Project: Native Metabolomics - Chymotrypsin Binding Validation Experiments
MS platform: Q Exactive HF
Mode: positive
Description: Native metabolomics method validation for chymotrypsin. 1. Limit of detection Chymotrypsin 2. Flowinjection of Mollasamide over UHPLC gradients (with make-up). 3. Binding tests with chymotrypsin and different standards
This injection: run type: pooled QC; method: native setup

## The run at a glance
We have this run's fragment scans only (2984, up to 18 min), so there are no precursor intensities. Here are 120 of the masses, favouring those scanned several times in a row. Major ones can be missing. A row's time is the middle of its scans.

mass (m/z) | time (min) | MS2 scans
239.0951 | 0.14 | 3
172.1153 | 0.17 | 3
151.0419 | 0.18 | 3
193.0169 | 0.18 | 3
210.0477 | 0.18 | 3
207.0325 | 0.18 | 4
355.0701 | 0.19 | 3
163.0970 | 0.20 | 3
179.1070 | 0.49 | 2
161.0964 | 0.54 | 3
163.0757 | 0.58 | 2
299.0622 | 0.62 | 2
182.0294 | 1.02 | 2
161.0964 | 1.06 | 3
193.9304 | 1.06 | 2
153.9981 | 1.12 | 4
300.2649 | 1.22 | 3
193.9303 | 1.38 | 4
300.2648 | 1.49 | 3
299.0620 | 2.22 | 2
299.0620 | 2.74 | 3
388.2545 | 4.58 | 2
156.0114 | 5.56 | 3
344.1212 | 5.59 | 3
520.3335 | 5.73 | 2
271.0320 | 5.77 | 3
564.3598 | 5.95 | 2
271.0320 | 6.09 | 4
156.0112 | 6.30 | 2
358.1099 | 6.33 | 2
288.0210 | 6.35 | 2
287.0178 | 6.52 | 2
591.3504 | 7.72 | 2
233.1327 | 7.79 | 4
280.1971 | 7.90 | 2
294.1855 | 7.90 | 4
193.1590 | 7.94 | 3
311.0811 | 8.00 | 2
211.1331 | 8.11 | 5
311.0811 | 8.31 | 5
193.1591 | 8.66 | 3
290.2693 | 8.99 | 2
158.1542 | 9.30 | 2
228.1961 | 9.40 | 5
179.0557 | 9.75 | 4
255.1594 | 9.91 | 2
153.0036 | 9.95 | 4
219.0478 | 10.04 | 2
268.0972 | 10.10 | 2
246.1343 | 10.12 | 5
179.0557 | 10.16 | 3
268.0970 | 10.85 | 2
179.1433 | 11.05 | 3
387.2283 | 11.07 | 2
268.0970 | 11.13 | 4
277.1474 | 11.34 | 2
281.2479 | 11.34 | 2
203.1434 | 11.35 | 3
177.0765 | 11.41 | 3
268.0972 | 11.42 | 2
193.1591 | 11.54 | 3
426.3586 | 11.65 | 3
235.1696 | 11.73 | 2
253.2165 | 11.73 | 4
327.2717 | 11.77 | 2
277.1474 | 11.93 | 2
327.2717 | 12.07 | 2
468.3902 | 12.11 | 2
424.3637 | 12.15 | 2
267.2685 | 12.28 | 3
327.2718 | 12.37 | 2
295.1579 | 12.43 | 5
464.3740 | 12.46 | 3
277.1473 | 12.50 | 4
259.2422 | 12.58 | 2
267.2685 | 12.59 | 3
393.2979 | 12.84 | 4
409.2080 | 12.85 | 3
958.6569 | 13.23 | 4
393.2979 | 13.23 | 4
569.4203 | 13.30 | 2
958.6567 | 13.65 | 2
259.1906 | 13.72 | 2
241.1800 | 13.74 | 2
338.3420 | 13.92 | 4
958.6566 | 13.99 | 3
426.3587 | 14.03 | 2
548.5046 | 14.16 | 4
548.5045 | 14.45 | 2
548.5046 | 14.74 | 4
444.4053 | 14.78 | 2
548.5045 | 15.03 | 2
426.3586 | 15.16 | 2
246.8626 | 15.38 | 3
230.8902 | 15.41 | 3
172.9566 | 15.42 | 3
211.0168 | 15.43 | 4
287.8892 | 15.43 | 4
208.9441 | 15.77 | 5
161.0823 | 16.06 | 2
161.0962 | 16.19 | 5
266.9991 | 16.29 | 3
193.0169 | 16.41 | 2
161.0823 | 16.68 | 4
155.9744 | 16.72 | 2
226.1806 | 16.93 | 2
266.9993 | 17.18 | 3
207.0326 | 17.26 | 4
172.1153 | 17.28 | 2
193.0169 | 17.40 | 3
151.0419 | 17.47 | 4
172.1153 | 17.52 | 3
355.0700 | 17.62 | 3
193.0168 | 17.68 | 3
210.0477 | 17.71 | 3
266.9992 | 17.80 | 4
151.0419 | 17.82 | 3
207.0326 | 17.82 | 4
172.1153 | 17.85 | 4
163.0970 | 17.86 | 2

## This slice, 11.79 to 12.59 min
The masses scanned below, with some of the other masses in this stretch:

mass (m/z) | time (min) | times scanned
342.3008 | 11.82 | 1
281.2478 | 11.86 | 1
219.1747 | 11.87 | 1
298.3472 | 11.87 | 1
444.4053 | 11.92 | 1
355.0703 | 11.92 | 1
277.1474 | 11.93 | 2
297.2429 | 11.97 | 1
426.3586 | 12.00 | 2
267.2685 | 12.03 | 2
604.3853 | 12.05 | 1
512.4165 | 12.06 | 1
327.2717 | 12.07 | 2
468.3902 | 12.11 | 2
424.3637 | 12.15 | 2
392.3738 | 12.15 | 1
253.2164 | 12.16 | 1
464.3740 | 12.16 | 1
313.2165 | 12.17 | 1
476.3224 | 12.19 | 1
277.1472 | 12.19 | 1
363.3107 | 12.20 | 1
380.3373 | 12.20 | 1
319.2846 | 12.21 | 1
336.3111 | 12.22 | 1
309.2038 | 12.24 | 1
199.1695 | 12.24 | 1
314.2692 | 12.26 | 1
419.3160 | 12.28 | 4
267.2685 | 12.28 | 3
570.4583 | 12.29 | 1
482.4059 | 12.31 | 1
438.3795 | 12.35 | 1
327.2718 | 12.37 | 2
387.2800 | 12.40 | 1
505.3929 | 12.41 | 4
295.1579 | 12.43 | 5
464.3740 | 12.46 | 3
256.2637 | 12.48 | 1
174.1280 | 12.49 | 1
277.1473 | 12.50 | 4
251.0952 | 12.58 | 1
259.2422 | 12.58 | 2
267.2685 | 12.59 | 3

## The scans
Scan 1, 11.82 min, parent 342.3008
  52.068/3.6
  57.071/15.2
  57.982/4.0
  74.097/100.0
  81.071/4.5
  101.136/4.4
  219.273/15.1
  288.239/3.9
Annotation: Composition C20H40NO3+; not identified further. (p = 1.00).
Peak assignments: m/z 81.071 C6H9+; m/z 74.097 C4H12N+; m/z 57.071 C4H9+

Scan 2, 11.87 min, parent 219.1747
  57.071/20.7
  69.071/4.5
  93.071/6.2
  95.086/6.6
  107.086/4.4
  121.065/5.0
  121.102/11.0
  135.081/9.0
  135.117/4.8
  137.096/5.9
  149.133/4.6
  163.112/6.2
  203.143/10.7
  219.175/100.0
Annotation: Ion C15H23O+, likely [M+H]+ of C15H22O; structure open. (p = 0.70).
Peak assignments: m/z 219.175 C15H23O+ precursor; m/z 163.112 C11H15O+ (loss of C4H8); m/z 149.133 C11H17+ (loss of C4H6O); m/z 137.096 C9H13O+ (loss of C6H10); m/z 135.117 C10H15+ (loss of C5H8O); m/z 135.081 C9H11O+ (loss of C6H12); m/z 121.102 C9H13+ (loss of C6H10O); m/z 121.065 C8H9O+ (loss of C7H14); m/z 107.086 C8H11+; m/z 95.086 C7H11+; m/z 93.071 C7H9+; m/z 69.071 C5H9+; m/z 57.071 C4H9+

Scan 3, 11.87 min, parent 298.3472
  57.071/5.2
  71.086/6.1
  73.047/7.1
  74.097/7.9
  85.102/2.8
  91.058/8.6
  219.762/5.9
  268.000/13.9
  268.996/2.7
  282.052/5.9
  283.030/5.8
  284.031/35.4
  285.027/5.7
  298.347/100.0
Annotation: Tentative composition C20H44N+. The call may need more than this one scan.

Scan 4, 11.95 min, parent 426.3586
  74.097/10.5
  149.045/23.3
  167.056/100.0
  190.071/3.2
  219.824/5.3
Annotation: Likely siloxane background ion. (p = 0.95)

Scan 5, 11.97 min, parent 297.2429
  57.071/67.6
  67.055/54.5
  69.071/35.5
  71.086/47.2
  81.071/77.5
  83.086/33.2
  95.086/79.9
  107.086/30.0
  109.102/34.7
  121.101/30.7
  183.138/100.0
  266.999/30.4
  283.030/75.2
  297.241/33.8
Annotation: Composition C18H33O3+; not identified further. (p = 1.00).
Peak assignments: m/z 297.241 C18H33O3+ precursor; m/z 183.138 C11H19O2+; m/z 121.101 C9H13+; m/z 109.102 C8H13+; m/z 107.086 C8H11+; m/z 95.086 C7H11+; m/z 83.086 C6H11+; m/z 81.071 C6H9+; m/z 71.086 C5H11+; m/z 69.071 C5H9+; m/z 67.055 C5H7+; m/z 57.071 C4H9+

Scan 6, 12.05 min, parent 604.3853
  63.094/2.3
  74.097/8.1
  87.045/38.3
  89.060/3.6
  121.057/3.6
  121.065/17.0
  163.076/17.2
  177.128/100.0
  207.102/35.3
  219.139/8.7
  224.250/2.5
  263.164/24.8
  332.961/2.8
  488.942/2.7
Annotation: Likely Cc1cc(CCC(=O)OCCOCCOCCOC(=O)CCc2cc(C)c(O)c(C(C)(C)C)c2)cc(C(C)(C)C)c1O (C34H50O8, [M+NH4]+). (p = 0.70).
Structure candidates for C34H50O8 [M+NH4]+, most likely first: Cc1cc(CCC(=O)OCCOCCOCCOC(=O)CCc2cc(C)c(O)c(C(C)(C)C)c2)cc(C(C)(C)C)c1O (0.70); other (0.30)
Peak assignments: m/z 263.164 C16H23O3+ from *CCOC(=O)CCc1cc(C)c(O)c(C(C)(C)C)c1; m/z 219.139 C14H19O2+ from *C(=O)CCc1cc(C)c(O)c(C(C)(C)C)c1; m/z 207.102 C12H15O3+; m/z 177.128 C12H17O+ from *Cc1cc(C)c(O)c(C(C)(C)C)c1; m/z 163.076 C10H11O2+; m/z 121.065 C8H9O+; m/z 87.045 C4H7O2+

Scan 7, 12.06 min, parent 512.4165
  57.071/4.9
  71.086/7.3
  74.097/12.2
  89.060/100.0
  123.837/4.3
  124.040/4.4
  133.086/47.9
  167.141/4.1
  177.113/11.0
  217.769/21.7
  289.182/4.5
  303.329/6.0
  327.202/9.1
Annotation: Ion C26H58NO8+, likely [M+NH4]+ of C26H54O8; structure open. (p = 0.92).
Peak assignments: m/z 327.202 C14H31O8+; m/z 177.113 C8H17O4+; m/z 133.086 C6H13O3+; m/z 89.060 C4H9O2+; m/z 71.086 C5H11+; m/z 57.071 C4H9+

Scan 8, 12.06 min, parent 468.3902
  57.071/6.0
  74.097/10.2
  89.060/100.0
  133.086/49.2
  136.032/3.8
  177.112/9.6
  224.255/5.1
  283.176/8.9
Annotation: Ion C24H54NO7+, likely [M+NH4]+ of C24H50O7; structure open. (p = 0.88). Class: Organooxygen compounds.
Structure candidates for C24H50O7 [M+NH4]+, most likely first: Hexaethylene glycol monododecyl ether, CCCCCCCCCCCCOCCOCCOCCOCCOCCOCCO (0.15); CCCCCCCCCCC(C)OCCOCCOCCOCCOCCOCCO (in silico) (0.05); CCCCCCCC(CCCC)OCCOCCOCCOCCOCCOCCO (0.04); other (0.76)
Peak assignments: m/z 283.176 C12H27O7+; m/z 57.071 C4H9+

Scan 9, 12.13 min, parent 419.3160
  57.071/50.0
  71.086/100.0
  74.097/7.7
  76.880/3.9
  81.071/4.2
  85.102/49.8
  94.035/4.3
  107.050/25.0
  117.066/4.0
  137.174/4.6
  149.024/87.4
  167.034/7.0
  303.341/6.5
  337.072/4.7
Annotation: Ion C26H43O4+, likely [M+H]+ of C26H42O4; structure open. (p = 0.96). Class: Benzene and substituted derivatives.
Peak assignments: m/z 167.034 C8H7O4+; m/z 149.024 C8H5O3+; m/z 107.050 C7H7O+; m/z 85.102 C6H13+; m/z 81.071 C6H9+; m/z 71.086 C5H11+; m/z 57.071 C4H9+

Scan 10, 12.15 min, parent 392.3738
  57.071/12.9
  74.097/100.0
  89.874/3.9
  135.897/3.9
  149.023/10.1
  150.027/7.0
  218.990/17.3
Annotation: Small ions: 74.097 C4H12N+, 57.071 C4H9+.

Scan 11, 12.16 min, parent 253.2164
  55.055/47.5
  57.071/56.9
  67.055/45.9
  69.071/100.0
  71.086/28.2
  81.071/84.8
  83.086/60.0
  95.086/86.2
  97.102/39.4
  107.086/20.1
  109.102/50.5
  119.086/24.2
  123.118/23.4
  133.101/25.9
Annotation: Composition C16H29O2+; not identified further. (p = 1.00).
Peak assignments: m/z 133.101 C10H13+; m/z 123.118 C9H15+; m/z 119.086 C9H11+; m/z 109.102 C8H13+; m/z 107.086 C8H11+; m/z 97.102 C7H13+; m/z 95.086 C7H11+; m/z 83.086 C6H11+; m/z 81.071 C6H9+; m/z 71.086 C5H11+; m/z 69.071 C5H9+; m/z 67.055 C5H7+; m/z 57.071 C4H9+; m/z 55.055 C4H7+

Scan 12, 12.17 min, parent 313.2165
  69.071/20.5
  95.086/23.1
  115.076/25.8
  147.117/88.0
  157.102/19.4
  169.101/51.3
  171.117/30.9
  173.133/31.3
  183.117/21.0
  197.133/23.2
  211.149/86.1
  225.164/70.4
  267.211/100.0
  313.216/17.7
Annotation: Composition C21H29O2+; not identified further. (p = 1.00). Class: Prenol lipids.
Peak assignments: m/z 313.216 C21H29O2+ precursor; m/z 267.211 C20H27+ (loss of CH2O2); m/z 225.164 C17H21+ (loss of C4H8O2); m/z 211.149 C16H19+; m/z 197.133 C15H17+; m/z 183.117 C14H15+; m/z 173.133 C13H17+; m/z 171.117 C13H15+; m/z 169.101 C13H13+; m/z 157.102 C12H13+; m/z 147.117 C11H15+; m/z 115.076 C6H11O2+; m/z 95.086 C7H11+; m/z 69.071 C5H9+

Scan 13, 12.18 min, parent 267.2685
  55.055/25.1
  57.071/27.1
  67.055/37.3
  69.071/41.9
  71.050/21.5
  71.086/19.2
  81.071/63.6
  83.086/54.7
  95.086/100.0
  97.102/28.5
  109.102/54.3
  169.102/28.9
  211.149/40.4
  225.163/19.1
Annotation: A weak lead: FOH 18:2, C18H34O, [M+H]+. (p = 0.52).
Peak assignments: m/z 109.102 C8H13+; m/z 97.102 C7H13+; m/z 95.086 C7H11+; m/z 83.086 C6H11+; m/z 81.071 C6H9+; m/z 71.086 C5H11+; m/z 71.050 C4H7O+; m/z 69.071 C5H9+; m/z 67.055 C5H7+; m/z 57.071 C4H9+; m/z 55.055 C4H7+

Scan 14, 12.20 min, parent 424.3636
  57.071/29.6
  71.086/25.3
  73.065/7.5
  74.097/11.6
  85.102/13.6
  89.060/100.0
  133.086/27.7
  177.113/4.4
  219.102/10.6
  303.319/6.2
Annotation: Tentatively Laureth-5, CCCCCCCCCCCCOCCOCCOCCOCCOCCO or a related isomer (C22H46O6, [M+NH4]+). (p = 0.67). Class: Organooxygen compounds.
Peak assignments: m/z 85.102 C6H13+; m/z 73.065 C4H9O+; m/z 71.086 C5H11+; m/z 57.071 C4H9+

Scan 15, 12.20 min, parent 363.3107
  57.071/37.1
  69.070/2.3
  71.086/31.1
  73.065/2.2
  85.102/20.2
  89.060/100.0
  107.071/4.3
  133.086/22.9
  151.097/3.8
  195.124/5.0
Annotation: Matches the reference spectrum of 3,6,9,12-Tetraoxatetracosan-1-ol. Formula C20H42O5, ion [M+H]+, structure CCCCCCCCCCCCOCCOCCOCCOCCO. Chain isomers are possible.
Peak assignments: m/z 195.124 C8H19O5+; m/z 151.097 C6H15O4+; m/z 107.071 C4H11O3+; m/z 85.102 C6H13+; m/z 73.065 C4H9O+; m/z 71.086 C5H11+; m/z 69.070 C5H9+; m/z 57.071 C4H9+

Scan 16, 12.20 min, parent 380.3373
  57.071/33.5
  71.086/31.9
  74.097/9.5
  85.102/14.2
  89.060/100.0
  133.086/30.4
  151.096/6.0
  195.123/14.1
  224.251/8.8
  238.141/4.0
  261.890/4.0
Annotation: Elutes with scan 15, and together they fit one molecule, C20H42O5, as [M+H]+ there and [M+NH4]+ here. Likely 3,6,9,12-Tetraoxatetracosan-1-ol, CCCCCCCCCCCCOCCOCCOCCOCCO or a close isomer (C20H42O5, [M+NH4]+). (p = 0.80). Class: Organooxygen compounds.
Peak assignments: m/z 195.123 C8H19O5+; m/z 151.096 C6H15O4+; m/z 85.102 C6H13+; m/z 71.086 C5H11+; m/z 57.071 C4H9+

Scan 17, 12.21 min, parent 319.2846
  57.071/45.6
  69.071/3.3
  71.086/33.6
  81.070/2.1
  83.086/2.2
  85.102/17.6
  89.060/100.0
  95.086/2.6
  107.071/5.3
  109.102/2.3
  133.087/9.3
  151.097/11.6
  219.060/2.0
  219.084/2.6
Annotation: [M+H]+ of Triethylene Glycol Monododecyl Ether (C18H38O4); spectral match. CCCCCCCCCCCCOCCOCCOCCO The spectrum does not place double bonds or branches.
Peak assignments: m/z 151.097 C6H15O4+; m/z 107.071 C4H11O3+; m/z 85.102 C6H13+; m/z 71.086 C5H11+; m/z 57.071 C4H9+

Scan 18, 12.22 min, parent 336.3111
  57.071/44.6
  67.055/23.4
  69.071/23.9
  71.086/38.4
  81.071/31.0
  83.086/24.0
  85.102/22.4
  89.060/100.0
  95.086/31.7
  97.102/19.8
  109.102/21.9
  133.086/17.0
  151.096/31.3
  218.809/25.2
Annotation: Appears at about the same time as scan 17, and the two masses fit one molecule, C18H38O4, as [M+H]+ there and [M+NH4]+ here. Likely Triethylene Glycol Monododecyl Ether, CCCCCCCCCCCCOCCOCCOCCO or a close isomer (C18H38O4, [M+NH4]+). A better scan would help confirm this. (p = 0.73).
Peak assignments: m/z 151.096 C6H15O4+; m/z 109.102 C8H13+; m/z 97.102 C7H13+; m/z 95.086 C7H11+; m/z 85.102 C6H13+; m/z 83.086 C6H11+; m/z 81.071 C6H9+; m/z 71.086 C5H11+; m/z 69.071 C5H9+; m/z 67.055 C5H7+; m/z 57.071 C4H9+

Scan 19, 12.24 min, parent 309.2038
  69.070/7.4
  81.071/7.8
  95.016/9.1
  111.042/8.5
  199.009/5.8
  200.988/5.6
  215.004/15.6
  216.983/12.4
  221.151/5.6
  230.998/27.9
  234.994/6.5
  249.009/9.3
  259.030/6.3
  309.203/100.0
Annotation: Tentative composition C16H30NaO4+.

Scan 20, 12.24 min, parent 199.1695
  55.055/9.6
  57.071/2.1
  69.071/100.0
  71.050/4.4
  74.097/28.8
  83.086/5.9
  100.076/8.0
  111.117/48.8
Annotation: Ion C12H23O2+, likely [M+H]+ of C12H22O2; structure open. (p = 0.89).
Peak assignments: m/z 111.117 C8H15+ (loss of C4H8O2); m/z 83.086 C6H11+; m/z 71.050 C4H7O+; m/z 69.071 C5H9+; m/z 55.055 C4H7+

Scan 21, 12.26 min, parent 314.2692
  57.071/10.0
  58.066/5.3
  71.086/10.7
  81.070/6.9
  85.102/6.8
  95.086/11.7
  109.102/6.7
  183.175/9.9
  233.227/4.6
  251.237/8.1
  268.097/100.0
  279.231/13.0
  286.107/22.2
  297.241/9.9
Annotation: Ion C18H36NO3+, likely [M+NH4]+ of C18H32O3; structure open. Much of the strong signal is not assigned to this ion.

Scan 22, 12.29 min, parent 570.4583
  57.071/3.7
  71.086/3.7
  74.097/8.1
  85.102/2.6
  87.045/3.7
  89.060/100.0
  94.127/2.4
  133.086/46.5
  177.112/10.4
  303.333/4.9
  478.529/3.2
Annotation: Ion C29H64NO9+, likely [M+NH4]+ of C29H60O9; structure open. (p = 0.93).
Structure candidates for C29H60O9 [M+NH4]+, most likely first: CCCCCCCCCCCC(C)OCCOCCOCCOCCOCCOCCOCCOCCO (0.26); CCCCCCCCCCCCCOCCOCCOCCOCCOCCOCCOCCOCCO (0.14); CCCCCCCCCCC(CC)OCCOCCOCCOCCOCCOCCOCCOCCO (in silico) (0.04); CCCCCCC(CCCCCC)OCCOCCOCCOCCOCCOCCOCCOCCO (in silico) (0.03); other (0.53)
Peak assignments: m/z 177.112 C8H17O4+; m/z 133.086 C6H13O3+; m/z 89.060 C4H9O2+

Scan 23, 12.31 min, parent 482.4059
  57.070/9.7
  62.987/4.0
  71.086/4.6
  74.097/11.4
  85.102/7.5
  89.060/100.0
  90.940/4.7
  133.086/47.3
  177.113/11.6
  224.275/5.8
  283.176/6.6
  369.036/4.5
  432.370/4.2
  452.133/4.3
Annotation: Ion C25H56NO7+, likely [M+NH4]+ of C25H52O7; structure open. (p = 0.95).
Peak assignments: m/z 432.370 C24H50NO5+; m/z 283.176 C12H27O7+; m/z 85.102 C6H13+; m/z 71.086 C5H11+; m/z 57.070 C4H9+

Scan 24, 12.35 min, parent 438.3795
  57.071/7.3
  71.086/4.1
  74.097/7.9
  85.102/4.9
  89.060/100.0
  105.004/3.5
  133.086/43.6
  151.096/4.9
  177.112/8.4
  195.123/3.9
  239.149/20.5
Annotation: Ion C23H52NO6+, likely [M+NH4]+ of C23H48O6; structure open. (p = 0.89).
Structure candidates for C23H48O6 [M+NH4]+, most likely first: 2-[2-[2-[2-(2-tridecoxyethoxy)ethoxy]ethoxy]ethoxy]ethanol, CCCCCCCCCCCCCOCCOCCOCCOCCOCCO (0.13); CCCCCCCCCCCC(C)OCCOCCOCCOCCOCCO (in silico) (0.08); CCCCCCCC(CCCCC)OCCOCCOCCOCCOCCO (0.03); other (0.76)
Peak assignments: m/z 151.096 C6H15O4+; m/z 85.102 C6H13+; m/z 71.086 C5H11+; m/z 57.071 C4H9+

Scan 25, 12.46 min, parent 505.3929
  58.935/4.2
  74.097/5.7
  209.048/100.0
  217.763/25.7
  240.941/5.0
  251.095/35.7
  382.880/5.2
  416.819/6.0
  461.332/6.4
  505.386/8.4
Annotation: Small ions: 74.097 C4H12N+. Ranked ion formulas (unconfirmed): C28H57O5S+, score 0.23.

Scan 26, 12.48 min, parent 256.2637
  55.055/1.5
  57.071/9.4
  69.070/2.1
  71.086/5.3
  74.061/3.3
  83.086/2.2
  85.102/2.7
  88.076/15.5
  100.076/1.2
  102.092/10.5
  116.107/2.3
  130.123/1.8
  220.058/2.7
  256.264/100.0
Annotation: Likely Palmitamide, CCCCCCCCCCCCCCCC(N)=O or a close isomer (C16H33NO, [M+H]+). (p = 0.87).
Peak assignments: m/z 256.264 C16H34NO+ precursor; m/z 130.123 C7H16NO+; m/z 116.107 C6H14NO+; m/z 102.092 C5H12NO+; m/z 100.076 C5H10NO+; m/z 88.076 C4H10NO+; m/z 85.102 C6H13+; m/z 83.086 C6H11+; m/z 74.061 C3H8NO+; m/z 71.086 C5H11+; m/z 69.070 C5H9+; m/z 57.071 C4H9+; m/z 55.055 C4H7+

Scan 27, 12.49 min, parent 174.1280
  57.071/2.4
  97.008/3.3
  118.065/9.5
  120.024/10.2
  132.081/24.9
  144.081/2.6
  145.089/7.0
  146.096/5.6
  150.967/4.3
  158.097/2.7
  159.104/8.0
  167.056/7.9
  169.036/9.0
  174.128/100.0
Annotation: Ion C12H16N+, likely [M+H]+ of C12H15N; structure open. (p = 0.80).
Structure candidates for C12H15N [M+H]+, most likely first: 2,2,4-Trimethyl-1,2-dihydroquinoline, CC1=CC(C)(C)Nc2ccccc21 (0.20); other (0.80)
Peak assignments: m/z 174.128 C12H16N+ precursor; m/z 159.104 C11H13N+•; m/z 158.097 C11H12N+ (loss of CH4); m/z 146.096 C10H12N+ (loss of C2H4); m/z 145.089 C10H11N+•; m/z 144.081 C10H10N+ (loss of C2H6); m/z 132.081 C9H10N+ (loss of C3H6); m/z 118.065 C8H8N+ (loss of C4H8); m/z 57.071 C4H9+

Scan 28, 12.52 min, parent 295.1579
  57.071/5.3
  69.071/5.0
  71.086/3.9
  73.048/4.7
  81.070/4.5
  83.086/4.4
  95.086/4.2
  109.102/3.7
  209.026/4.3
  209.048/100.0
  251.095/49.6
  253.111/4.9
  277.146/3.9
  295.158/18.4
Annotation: Ranked ion formulas (unconfirmed): C13H27O5S+, score 0.27; C16H24ClN2O+, score 0.10.

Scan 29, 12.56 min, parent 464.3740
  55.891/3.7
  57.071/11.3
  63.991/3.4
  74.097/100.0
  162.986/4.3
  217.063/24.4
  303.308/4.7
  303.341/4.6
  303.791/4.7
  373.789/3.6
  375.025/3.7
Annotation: Tentative composition C28H50NO4+. (p = 0.76).
Peak assignments: m/z 74.097 C4H12N+; m/z 57.071 C4H9+

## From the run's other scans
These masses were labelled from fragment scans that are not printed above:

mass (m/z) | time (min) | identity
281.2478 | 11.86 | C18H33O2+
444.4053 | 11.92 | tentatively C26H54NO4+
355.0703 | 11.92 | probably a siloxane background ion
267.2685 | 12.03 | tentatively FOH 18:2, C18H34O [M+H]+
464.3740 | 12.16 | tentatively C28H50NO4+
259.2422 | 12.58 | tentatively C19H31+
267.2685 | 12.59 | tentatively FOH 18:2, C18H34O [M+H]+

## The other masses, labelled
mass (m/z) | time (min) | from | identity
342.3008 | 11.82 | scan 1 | C20H40NO3+
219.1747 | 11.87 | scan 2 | probably C15H22O [M+H]+
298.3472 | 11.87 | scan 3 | tentatively C20H44N+
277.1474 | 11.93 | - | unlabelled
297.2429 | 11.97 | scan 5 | C18H33O3+
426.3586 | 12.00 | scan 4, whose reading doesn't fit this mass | unlabelled
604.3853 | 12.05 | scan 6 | likely Cc1cc(CCC(=O)OCCOCCOCCOC(=O)CCc2cc(C)c(O)c(C(C)(C)C)c2)cc(C(C)(C)C)c1O, C34H50O8 [M+NH4]+, usually a lab contaminant
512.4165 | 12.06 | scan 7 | probably C26H54O8 [M+NH4]+, in a PEG-type series, so probably a contaminant
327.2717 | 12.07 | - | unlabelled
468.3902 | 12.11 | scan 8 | probably C24H50O7 [M+NH4]+, in a PEG-type series, so probably a contaminant
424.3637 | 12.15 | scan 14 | tentatively Laureth-5 or an isomer, C22H46O6 [M+NH4]+, usually a lab contaminant
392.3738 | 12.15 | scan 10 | unlabelled
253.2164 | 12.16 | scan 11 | C16H29O2+
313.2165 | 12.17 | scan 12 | C21H29O2+
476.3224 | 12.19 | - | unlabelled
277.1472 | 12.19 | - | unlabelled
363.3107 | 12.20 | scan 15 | putatively 3,6,9,12-Tetraoxatetracosan-1-ol or an isomer, C20H42O5 [M+H]+, usually a lab contaminant
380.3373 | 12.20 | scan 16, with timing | probably [M+NH4]+ of the molecule that gives 363.3107 (putatively 3,6,9,12-Tetraoxatetracosan-1-ol or an isomer), usually a lab contaminant
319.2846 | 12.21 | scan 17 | putatively Triethylene Glycol Monododecyl Ether or an isomer, C18H38O4 [M+H]+, usually a lab contaminant
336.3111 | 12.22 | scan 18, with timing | probably [M+NH4]+ of the molecule that gives 319.2846 (putatively Triethylene Glycol Monododecyl Ether or an isomer), usually a lab contaminant
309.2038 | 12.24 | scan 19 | tentatively C16H30NaO4+
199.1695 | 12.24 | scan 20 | probably C12H22O2 [M+H]+
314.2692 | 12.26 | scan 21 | probably C18H32O3 [M+NH4]+ (the spectrum may be mixed)
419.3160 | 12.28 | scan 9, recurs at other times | probably C26H42O4 [M+H]+ (perhaps background, or a peak's tail)
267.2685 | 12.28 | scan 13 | tentatively FOH 18:2, C18H34O [M+H]+
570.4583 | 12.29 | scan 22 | probably C29H60O9 [M+NH4]+
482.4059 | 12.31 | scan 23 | probably C25H52O7 [M+NH4]+
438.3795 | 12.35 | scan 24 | probably C23H48O6 [M+NH4]+
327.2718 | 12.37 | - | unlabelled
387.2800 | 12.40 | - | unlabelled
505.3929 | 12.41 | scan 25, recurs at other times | unlabelled (perhaps background, or a peak's tail)
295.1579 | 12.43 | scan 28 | unlabelled
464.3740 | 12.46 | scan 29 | tentatively C28H50NO4+
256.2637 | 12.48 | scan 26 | likely Palmitamide or an isomer, C16H33NO [M+H]+, usually a lab contaminant
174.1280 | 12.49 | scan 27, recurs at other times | probably C12H15N [M+H]+ (perhaps background, or a peak's tail)
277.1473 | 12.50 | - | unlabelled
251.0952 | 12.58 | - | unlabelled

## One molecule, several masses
- At 12.20 min, 2 masses probably come from one molecule, putatively 3,6,9,12-Tetraoxatetracosan-1-ol or an isomer (C20H42O5), usually a lab contaminant: 363.3107 [M+H]+ and 380.3373 [M+NH4]+.
- At 12.21 min, 2 masses probably come from one molecule, putatively Triethylene Glycol Monododecyl Ether or an isomer (C18H38O4), usually a lab contaminant: 319.2846 [M+H]+ and 336.3111 [M+NH4]+.